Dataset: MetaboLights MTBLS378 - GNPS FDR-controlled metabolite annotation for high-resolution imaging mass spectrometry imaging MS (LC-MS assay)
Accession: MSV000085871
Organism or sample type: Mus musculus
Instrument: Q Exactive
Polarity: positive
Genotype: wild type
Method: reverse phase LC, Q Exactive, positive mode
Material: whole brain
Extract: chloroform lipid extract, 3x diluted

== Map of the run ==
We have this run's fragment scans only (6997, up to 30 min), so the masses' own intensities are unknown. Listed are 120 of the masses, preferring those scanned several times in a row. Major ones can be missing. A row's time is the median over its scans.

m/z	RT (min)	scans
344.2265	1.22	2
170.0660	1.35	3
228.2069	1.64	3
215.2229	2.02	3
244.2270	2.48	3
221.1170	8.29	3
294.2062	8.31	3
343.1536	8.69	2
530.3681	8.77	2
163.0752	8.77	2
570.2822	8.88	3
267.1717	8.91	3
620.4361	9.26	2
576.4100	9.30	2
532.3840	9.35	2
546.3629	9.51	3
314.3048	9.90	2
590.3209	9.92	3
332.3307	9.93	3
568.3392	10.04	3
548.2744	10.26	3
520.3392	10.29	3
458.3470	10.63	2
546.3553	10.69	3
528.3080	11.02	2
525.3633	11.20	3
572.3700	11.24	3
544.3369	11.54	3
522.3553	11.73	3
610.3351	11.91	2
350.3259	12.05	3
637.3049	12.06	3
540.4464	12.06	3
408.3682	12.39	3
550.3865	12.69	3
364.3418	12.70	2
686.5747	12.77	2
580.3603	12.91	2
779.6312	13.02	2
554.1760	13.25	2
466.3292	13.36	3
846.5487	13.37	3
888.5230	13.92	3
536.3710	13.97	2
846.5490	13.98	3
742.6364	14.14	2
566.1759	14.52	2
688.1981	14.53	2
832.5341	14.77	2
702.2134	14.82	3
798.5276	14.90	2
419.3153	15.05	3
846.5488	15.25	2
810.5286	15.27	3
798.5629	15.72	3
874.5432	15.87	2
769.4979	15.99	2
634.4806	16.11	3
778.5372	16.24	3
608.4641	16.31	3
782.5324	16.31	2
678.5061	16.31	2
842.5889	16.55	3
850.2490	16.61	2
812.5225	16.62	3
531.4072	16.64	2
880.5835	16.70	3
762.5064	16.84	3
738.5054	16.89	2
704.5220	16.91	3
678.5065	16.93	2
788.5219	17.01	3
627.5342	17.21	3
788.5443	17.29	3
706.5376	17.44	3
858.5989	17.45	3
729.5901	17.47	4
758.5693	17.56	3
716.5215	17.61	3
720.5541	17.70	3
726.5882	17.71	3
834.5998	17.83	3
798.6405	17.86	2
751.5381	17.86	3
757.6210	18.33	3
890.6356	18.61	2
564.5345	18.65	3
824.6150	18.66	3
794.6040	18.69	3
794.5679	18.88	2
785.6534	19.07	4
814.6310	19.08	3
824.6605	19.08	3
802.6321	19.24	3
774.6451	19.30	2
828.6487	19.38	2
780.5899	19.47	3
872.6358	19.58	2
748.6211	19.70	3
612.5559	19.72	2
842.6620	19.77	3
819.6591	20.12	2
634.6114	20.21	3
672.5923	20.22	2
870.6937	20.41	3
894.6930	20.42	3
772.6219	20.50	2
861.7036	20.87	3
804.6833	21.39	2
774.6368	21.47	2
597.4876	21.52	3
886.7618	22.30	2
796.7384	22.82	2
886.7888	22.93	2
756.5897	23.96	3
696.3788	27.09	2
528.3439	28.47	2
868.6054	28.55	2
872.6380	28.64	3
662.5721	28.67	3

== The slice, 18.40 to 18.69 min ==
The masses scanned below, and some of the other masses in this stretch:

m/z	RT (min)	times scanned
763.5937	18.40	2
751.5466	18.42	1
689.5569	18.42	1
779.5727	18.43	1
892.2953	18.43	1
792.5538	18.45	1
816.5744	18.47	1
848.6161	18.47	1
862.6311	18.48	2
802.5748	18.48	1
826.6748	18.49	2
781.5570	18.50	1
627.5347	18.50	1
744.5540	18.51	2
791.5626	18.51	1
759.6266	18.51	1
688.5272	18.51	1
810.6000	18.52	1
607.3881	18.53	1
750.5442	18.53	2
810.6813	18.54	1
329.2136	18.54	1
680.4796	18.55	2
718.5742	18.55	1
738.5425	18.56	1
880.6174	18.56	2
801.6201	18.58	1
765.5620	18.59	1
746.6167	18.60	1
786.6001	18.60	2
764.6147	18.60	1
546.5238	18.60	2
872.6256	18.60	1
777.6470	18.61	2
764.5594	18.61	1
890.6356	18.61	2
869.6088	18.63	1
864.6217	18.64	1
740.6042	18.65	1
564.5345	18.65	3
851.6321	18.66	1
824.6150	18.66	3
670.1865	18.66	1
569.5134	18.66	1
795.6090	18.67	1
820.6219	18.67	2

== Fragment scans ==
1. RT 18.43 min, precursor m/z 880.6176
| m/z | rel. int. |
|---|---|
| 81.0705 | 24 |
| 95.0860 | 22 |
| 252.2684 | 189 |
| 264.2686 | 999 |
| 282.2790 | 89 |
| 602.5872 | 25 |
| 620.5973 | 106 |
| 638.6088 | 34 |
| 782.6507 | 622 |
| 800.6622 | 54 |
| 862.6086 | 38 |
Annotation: Ion C46H90NO12S+, likely [M+H]+ of C46H89NO12S; structure open. Class: Sphingolipids.
Assigned peaks: 264.2686 C18H34N+ | 782.6507 C46H88NO8+ (loss of H2O4S) | 800.6622 C46H90NO9+ (loss of SO3)

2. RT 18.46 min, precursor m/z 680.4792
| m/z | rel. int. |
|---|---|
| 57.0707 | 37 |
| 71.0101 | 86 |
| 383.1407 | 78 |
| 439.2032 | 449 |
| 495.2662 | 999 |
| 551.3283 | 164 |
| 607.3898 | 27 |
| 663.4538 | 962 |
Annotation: Likely Tris(2,4-di-tert-butylphenyl)phosphate, CC(C)(C)c1ccc(OP(=O)(Oc2ccc(C(C)(C)C)cc2C(C)(C)C)Oc2ccc(C(C)(C)C)cc2C(C)(C)C)c(C(C)(C)C)c1 (C42H63O4P, [M+NH4]+).
Possible structures for C42H63O4P [M+NH4]+ (probability): Tris(2,4-di-tert-butylphenyl)phosphate, CC(C)(C)c1ccc(OP(=O)(Oc2ccc(C(C)(C)C)cc2C(C)(C)C)Oc2ccc(C(C)(C)C)cc2C(C)(C)C)c(C(C)(C)C)c1: 74% | not listed: 26%
Assigned peaks: 383.1407 C22H24O4P+ | 439.2032 C26H32O4P+ | 495.2662 C30H40O4P+ | 663.4538 C42H64O4P+ (loss of NH3)

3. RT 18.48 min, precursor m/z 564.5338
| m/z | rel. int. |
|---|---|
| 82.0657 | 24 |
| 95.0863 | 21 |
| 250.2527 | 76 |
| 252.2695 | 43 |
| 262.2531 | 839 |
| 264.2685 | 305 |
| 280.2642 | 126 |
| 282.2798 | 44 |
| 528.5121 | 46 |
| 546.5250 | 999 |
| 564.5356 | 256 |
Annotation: Level 3: Cer 36:2;O2 | C36H69NO3 | [M+H]+.
Assigned peaks: 252.2695 C17H34N+ | 262.2531 C18H32N+ | 280.2642 C18H34NO+ | 282.2798 C18H36NO+ | 546.5250 C36H68NO2+ (loss of H2O) | 564.5356 C36H70NO3+ (precursor)

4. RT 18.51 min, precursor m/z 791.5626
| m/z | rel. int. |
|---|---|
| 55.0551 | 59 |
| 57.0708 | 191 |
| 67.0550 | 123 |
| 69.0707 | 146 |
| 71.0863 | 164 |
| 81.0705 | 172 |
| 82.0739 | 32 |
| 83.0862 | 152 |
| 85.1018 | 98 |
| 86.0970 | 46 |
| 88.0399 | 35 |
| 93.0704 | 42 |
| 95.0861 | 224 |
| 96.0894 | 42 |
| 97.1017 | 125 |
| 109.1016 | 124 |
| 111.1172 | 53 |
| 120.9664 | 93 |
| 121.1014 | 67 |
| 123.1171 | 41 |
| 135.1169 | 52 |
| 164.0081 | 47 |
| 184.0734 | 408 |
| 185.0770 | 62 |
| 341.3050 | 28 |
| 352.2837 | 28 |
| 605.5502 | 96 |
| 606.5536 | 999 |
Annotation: Small ions: 135.1169 C10H15+, 121.1014 C9H13+, 111.1172 C8H15+, 109.1016 C8H13+, 97.1017 C7H13+, 95.0861 C7H11+, 85.1018 C6H13+, 83.0862 C6H11+, 81.0705 C6H9+, 71.0863 C5H11+, 69.0707 C5H9+, 67.0550 C5H7+, 57.0708 C4H9+.

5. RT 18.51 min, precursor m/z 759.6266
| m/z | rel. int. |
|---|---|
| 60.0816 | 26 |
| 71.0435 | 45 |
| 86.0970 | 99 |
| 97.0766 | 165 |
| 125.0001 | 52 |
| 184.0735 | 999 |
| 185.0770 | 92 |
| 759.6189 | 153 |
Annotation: Best ion formula, uncertain: C43H86N2O6P+. What was isolated is the M+2 isotope of that ion.

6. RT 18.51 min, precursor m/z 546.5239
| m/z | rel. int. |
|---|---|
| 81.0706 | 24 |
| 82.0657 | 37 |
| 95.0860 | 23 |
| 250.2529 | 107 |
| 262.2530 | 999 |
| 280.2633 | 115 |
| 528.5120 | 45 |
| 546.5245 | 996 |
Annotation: Comes out with scan 3, and together they fit one molecule, C36H69NO3, as [M+H]+ there and [M+H-H2O]+ here. That would make the ion C36H68NO2+.
Assigned peaks: 262.2530 C18H32N+ | 546.5245 C36H68NO2+ (precursor)

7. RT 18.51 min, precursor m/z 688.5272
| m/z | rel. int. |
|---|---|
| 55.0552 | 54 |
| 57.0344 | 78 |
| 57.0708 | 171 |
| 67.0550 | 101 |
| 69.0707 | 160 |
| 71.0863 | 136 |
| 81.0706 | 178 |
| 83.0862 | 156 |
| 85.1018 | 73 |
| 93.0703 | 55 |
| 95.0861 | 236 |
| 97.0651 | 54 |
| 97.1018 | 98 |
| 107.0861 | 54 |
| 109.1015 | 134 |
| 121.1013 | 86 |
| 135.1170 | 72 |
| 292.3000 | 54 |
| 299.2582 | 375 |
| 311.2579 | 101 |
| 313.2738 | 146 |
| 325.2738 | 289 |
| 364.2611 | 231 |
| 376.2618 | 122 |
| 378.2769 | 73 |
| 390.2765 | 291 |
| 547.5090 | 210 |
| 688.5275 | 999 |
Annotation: Ion C38H75NO7P+, likely [M+H]+ of C38H74NO7P; structure open.
Assigned peaks: 55.0552 C4H7+ | 57.0344 C3H5O+ | 57.0708 C4H9+ | 67.0550 C5H7+ | 69.0707 C5H9+ | 71.0863 C5H11+ | 81.0706 C6H9+ | 83.0862 C6H11+ | 85.1018 C6H13+ | 93.0703 C7H9+ | 95.0861 C7H11+ | 97.0651 C6H9O+ | 97.1018 C7H13+ | 107.0861 C8H11+ | 109.1015 C8H13+ | 121.1013 C9H13+ | 135.1170 C10H15+ | 292.3000 C20H38N+ | 299.2582 C18H35O3+ | 313.2738 C19H37O3+ | 325.2738 C20H37O3+ | 364.2611 C18H39NO4P+ | 376.2618 C19H39NO4P+ | 378.2769 C19H41NO4P+ | 547.5090 C36H67O3+ | 688.5275 C38H75NO7P+ (precursor)

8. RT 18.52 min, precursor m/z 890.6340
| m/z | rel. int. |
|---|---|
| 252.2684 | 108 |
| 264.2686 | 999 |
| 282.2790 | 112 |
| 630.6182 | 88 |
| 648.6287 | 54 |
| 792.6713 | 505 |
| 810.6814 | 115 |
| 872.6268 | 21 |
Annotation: Probably SHexCer 42:2;O2, C48H91NO11S, as [M+H]+.
Assigned peaks: 264.2686 C18H34N+ | 630.6182 C42H80NO2+

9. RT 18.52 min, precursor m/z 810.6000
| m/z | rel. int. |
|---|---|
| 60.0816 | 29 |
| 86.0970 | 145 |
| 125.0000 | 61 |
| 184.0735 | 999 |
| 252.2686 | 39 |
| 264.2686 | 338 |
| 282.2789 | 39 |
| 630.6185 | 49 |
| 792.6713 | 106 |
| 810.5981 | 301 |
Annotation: [M+H]+ of PC 38:4, C46H84NO8P (rule-based lipid annotation). Sum composition; the individual chains are not resolved.
Assigned peaks: 86.0970 C5H12N+ | 125.0000 C2H6O4P+ | 264.2686 C18H34N+ | 630.6185 C42H80NO2+ | 810.5981 C46H85NO8P+ (precursor)

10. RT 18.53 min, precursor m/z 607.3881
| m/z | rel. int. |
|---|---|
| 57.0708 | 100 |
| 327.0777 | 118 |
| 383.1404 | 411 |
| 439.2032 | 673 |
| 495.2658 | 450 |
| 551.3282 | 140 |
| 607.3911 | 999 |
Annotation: Ion C38H56O4P+, likely [M+H]+ of C38H55O4P; structure open. Class: Organic phosphoric acids and derivatives.
Possible structures for C38H55O4P [M+H]+ (probability): CC(C)(C)c1ccc(OP(=O)(Oc2ccc(C(C)(C)C)cc2C(C)(C)C)Oc2ccc(C(C)(C)C)cc2C(C)(C)C)cc1 (in silico): 15% | (2-tert-butylphenyl) bis(2,4-ditert-butylphenyl) phosphate, CC(C)(C)c1ccc(OP(=O)(Oc2ccccc2C(C)(C)C)Oc2ccc(C(C)(C)C)cc2C(C)(C)C)c(C(C)(C)C)c1: 14% | not listed: 71%
Assigned peaks: 57.0708 C4H9+ | 439.2032 C26H32O4P+ | 495.2658 C30H40O4P+ | 607.3911 C38H56O4P+ (precursor)

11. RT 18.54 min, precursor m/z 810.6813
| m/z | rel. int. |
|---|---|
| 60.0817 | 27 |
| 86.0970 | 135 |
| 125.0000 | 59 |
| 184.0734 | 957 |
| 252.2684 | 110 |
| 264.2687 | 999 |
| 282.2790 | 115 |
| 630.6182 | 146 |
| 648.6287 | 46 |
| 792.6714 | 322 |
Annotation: hexosylceramide; HexCer 18:1;O2/24:1; C48H91NO8; [M+H]+.
Assigned peaks: 264.2687 C18H34N+ | 792.6714 C48H90NO7+ (loss of H2O)

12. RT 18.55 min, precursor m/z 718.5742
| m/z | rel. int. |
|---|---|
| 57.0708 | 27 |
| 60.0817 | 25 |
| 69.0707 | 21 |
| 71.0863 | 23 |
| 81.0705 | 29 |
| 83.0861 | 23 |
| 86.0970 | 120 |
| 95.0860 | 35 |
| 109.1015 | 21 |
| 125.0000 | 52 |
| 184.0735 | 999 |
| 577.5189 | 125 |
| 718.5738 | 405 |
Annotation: ether phosphatidylcholine; PC O-32:1; C40H80NO7P; [M+H]+. Only the total of carbons and double bonds is known.
Assigned peaks: 86.0970 C5H12N+ | 125.0000 C2H6O4P+ | 718.5738 C40H81NO7P+ (precursor)

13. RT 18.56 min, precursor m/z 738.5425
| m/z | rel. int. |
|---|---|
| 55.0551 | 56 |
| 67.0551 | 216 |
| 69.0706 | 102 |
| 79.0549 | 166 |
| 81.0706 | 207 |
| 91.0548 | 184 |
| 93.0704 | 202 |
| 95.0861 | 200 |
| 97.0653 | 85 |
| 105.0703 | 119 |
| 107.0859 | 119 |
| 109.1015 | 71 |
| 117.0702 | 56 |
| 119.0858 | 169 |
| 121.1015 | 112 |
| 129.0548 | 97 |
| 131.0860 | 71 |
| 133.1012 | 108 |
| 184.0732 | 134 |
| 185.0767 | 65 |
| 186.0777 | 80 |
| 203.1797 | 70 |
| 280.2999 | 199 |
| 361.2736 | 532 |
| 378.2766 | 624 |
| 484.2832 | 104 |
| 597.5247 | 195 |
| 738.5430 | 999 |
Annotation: Composition C42H77NO7P+; not identified further.
Assigned peaks: 55.0551 C4H7+ | 67.0551 C5H7+ | 69.0706 C5H9+ | 79.0549 C6H7+ | 81.0706 C6H9+ | 91.0548 C7H7+ | 93.0704 C7H9+ | 95.0861 C7H11+ | 97.0653 C6H9O+ | 105.0703 C8H9+ | 107.0859 C8H11+ | 109.1015 C8H13+ | 117.0702 C9H9+ | 119.0858 C9H11+ | 121.1015 C9H13+ | 129.0548 C6H9O3+ | 131.0860 C10H11+ | 133.1012 C10H13+ | 186.0777 C8H12NO4+ | 203.1797 C15H23+ | 280.2999 C19H38N+ | 378.2766 C23H38O4+• | 484.2832 C25H43NO6P+ | 597.5247 C40H69O3+ | 738.5430 C42H77NO7P+ (precursor)

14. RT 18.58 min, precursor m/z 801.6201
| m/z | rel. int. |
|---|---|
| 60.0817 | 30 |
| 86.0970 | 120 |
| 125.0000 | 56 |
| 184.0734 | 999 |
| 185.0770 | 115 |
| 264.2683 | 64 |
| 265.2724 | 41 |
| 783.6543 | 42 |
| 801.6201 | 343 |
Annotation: Best ion formula, uncertain: C45H87NO8P+.

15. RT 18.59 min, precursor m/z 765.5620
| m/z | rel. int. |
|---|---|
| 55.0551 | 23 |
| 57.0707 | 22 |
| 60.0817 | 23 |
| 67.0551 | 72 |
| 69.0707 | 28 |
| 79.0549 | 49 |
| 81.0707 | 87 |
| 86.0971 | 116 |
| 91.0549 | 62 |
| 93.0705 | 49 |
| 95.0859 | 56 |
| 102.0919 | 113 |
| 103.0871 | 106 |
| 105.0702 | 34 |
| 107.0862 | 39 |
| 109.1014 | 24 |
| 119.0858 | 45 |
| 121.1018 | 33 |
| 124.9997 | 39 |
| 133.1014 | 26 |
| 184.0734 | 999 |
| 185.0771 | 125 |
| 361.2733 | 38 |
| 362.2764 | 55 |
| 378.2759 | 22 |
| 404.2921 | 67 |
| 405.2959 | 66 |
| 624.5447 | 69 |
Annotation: Composition C44H79NO7P+; not identified further. What was isolated is the M+1 isotope of that ion.

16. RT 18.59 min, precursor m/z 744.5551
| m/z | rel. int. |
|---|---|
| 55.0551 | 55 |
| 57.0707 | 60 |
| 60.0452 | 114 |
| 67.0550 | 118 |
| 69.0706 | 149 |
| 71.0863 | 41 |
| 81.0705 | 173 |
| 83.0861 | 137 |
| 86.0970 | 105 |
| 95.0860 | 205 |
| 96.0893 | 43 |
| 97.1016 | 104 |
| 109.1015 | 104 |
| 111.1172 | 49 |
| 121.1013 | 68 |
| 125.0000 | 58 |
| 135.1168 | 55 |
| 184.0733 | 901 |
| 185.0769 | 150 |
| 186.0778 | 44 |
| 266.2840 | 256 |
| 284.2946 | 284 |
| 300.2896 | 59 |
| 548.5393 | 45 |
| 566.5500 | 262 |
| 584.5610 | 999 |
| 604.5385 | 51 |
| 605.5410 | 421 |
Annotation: Best ion formula, uncertain: C41H79NO8P+.
Assigned peaks: 55.0551 C4H7+ | 57.0707 C4H9+ | 60.0452 C2H6NO+ | 67.0550 C5H7+ | 69.0706 C5H9+ | 71.0863 C5H11+ | 81.0705 C6H9+ | 83.0861 C6H11+ | 86.0970 C5H12N+ | 95.0860 C7H11+ | 97.1016 C7H13+ | 109.1015 C8H13+ | 111.1172 C8H15+ | 121.1013 C9H13+ | 125.0000 C2H6O4P+ | 135.1168 C10H15+ | 605.5410 C38H71NO4+•

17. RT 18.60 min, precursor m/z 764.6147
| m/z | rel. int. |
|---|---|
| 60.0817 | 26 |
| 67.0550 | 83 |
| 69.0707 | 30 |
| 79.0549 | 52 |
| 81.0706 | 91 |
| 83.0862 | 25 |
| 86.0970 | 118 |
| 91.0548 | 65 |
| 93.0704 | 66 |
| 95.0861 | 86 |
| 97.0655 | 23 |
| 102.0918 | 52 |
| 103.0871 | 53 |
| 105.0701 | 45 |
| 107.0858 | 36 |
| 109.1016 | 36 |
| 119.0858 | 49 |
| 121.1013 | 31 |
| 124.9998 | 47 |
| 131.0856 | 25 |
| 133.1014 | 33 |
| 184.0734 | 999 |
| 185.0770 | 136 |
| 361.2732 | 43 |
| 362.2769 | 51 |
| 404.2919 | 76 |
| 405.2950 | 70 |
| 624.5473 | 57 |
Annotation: Small ions: 103.0871 C4H11N2O+, 102.0918 C5H12NO+, 95.0861 C7H11+, 93.0704 C7H9+, 91.0548 C7H7+, 86.0970 C5H12N+, 81.0706 C6H9+, 79.0549 C6H7+, 67.0550 C5H7+.

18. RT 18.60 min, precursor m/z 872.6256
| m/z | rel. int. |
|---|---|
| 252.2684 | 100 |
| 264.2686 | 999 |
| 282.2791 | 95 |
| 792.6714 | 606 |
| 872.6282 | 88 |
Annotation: Appears at about the same time as scan 8, and the two masses fit one molecule, C48H91NO11S, as [M+H]+ there and [M+H-H2O]+ here. So this ion is probably C48H90NO10S+.
Assigned peaks: 264.2686 C18H34N+ | 792.6714 C48H90NO7+ (loss of SO3) | 872.6282 C48H90NO10S+ (precursor)

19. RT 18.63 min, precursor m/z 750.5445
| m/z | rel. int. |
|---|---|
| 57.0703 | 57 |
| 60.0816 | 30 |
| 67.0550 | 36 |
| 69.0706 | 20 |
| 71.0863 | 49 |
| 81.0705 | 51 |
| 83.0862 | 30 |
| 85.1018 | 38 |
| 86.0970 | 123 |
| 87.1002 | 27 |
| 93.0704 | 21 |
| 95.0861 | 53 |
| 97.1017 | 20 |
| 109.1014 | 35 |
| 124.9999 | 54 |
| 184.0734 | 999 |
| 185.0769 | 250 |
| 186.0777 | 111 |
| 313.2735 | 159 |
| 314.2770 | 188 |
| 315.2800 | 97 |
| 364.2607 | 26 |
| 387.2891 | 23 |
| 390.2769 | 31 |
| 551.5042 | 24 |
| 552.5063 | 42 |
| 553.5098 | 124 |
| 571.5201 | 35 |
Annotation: Best ion formula, uncertain: C43H77NO7P+.
Assigned peaks: 57.0703 C4H9+ | 71.0863 C5H11+ | 81.0705 C6H9+ | 86.0970 C5H12N+ | 95.0861 C7H11+ | 124.9999 C2H6O4P+

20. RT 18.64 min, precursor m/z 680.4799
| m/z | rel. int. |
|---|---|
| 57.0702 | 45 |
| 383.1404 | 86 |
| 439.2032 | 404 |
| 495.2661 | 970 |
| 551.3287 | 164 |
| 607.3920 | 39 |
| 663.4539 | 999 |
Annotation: Likely Tris(2,4-di-tert-butylphenyl)phosphate, CC(C)(C)c1ccc(OP(=O)(Oc2ccc(C(C)(C)C)cc2C(C)(C)C)Oc2ccc(C(C)(C)C)cc2C(C)(C)C)c(C(C)(C)C)c1 (C42H63O4P, [M+NH4]+). Class: Organic phosphoric acids and derivatives.
Possible structures for C42H63O4P [M+NH4]+ (probability): Tris(2,4-di-tert-butylphenyl)phosphate, CC(C)(C)c1ccc(OP(=O)(Oc2ccc(C(C)(C)C)cc2C(C)(C)C)Oc2ccc(C(C)(C)C)cc2C(C)(C)C)c(C(C)(C)C)c1: 74% | not listed: 26%
Assigned peaks: 57.0702 C4H9+ from *C(C)(C)C | 439.2032 C26H32O4P+ | 495.2661 C30H40O4P+ | 551.3287 C34H48O4P+ | 663.4539 C42H64O4P+ (loss of NH3)

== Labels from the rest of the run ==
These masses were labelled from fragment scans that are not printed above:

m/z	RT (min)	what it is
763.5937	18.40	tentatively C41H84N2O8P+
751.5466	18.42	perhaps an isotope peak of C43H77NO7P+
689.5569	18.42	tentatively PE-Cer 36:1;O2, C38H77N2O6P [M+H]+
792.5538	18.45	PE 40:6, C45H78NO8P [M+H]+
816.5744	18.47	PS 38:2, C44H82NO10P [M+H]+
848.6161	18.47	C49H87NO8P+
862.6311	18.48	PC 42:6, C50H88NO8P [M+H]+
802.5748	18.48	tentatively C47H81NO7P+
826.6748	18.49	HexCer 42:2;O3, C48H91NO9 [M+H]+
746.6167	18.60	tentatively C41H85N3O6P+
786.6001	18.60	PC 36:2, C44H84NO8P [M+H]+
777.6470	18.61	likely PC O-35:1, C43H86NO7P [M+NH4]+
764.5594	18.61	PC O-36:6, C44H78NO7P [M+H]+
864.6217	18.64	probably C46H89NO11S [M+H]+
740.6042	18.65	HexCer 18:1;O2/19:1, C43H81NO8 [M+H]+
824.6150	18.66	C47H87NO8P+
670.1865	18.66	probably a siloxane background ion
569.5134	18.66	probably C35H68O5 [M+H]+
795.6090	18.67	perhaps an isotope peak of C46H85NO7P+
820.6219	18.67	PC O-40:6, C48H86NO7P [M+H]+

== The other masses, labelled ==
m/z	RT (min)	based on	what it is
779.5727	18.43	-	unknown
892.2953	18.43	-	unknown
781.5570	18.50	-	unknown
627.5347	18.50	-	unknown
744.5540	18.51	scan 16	tentatively C41H79NO8P+
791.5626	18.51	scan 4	unknown
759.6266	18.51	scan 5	perhaps an isotope peak of C43H86N2O6P+
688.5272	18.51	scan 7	probably C38H74NO7P [M+H]+
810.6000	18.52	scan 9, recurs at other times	PC 38:4, C46H84NO8P [M+H]+ (perhaps background, or a peak's tail)
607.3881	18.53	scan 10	probably C38H55O4P [M+H]+
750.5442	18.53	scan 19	tentatively C43H77NO7P+
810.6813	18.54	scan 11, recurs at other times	HexCer 18:1;O2/24:1, C48H91NO8 [M+H]+ (perhaps background, or a peak's tail)
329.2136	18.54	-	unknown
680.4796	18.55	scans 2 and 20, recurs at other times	likely Tris(2,4-di-tert-butylphenyl)phosphate, C42H63O4P [M+NH4]+, usually a lab contaminant (perhaps background, or a peak's tail)
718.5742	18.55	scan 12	PC O-32:1, C40H80NO7P [M+H]+
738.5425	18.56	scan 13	C42H77NO7P+
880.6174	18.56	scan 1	probably C46H89NO12S [M+H]+
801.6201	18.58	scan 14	perhaps an isotope peak of C45H87NO8P+
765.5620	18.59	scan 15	perhaps an isotope peak of C44H79NO7P+
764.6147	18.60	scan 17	unknown
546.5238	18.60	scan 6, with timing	probably [M+H-H2O]+ of the molecule that gives 564.5345 (Cer 36:2;O2)
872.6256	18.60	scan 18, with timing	probably [M+H-H2O]+ of the molecule that gives 890.6356 (likely SHexCer 42:2;O2)
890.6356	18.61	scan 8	likely SHexCer 42:2;O2, C48H91NO11S [M+H]+
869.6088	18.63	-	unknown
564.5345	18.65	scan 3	Cer 36:2;O2, C36H69NO3 [M+H]+
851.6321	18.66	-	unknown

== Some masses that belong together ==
- At 18.61 min, 2 masses probably come from one molecule, likely SHexCer 42:2;O2 (C48H91NO11S): 890.6356 [M+H]+ and 872.6256 [M+H-H2O]+.
- At 18.65 min, 2 masses probably come from one molecule, Cer 36:2;O2 (C36H69NO3): 564.5345 [M+H]+ and 546.5238 [M+H-H2O]+.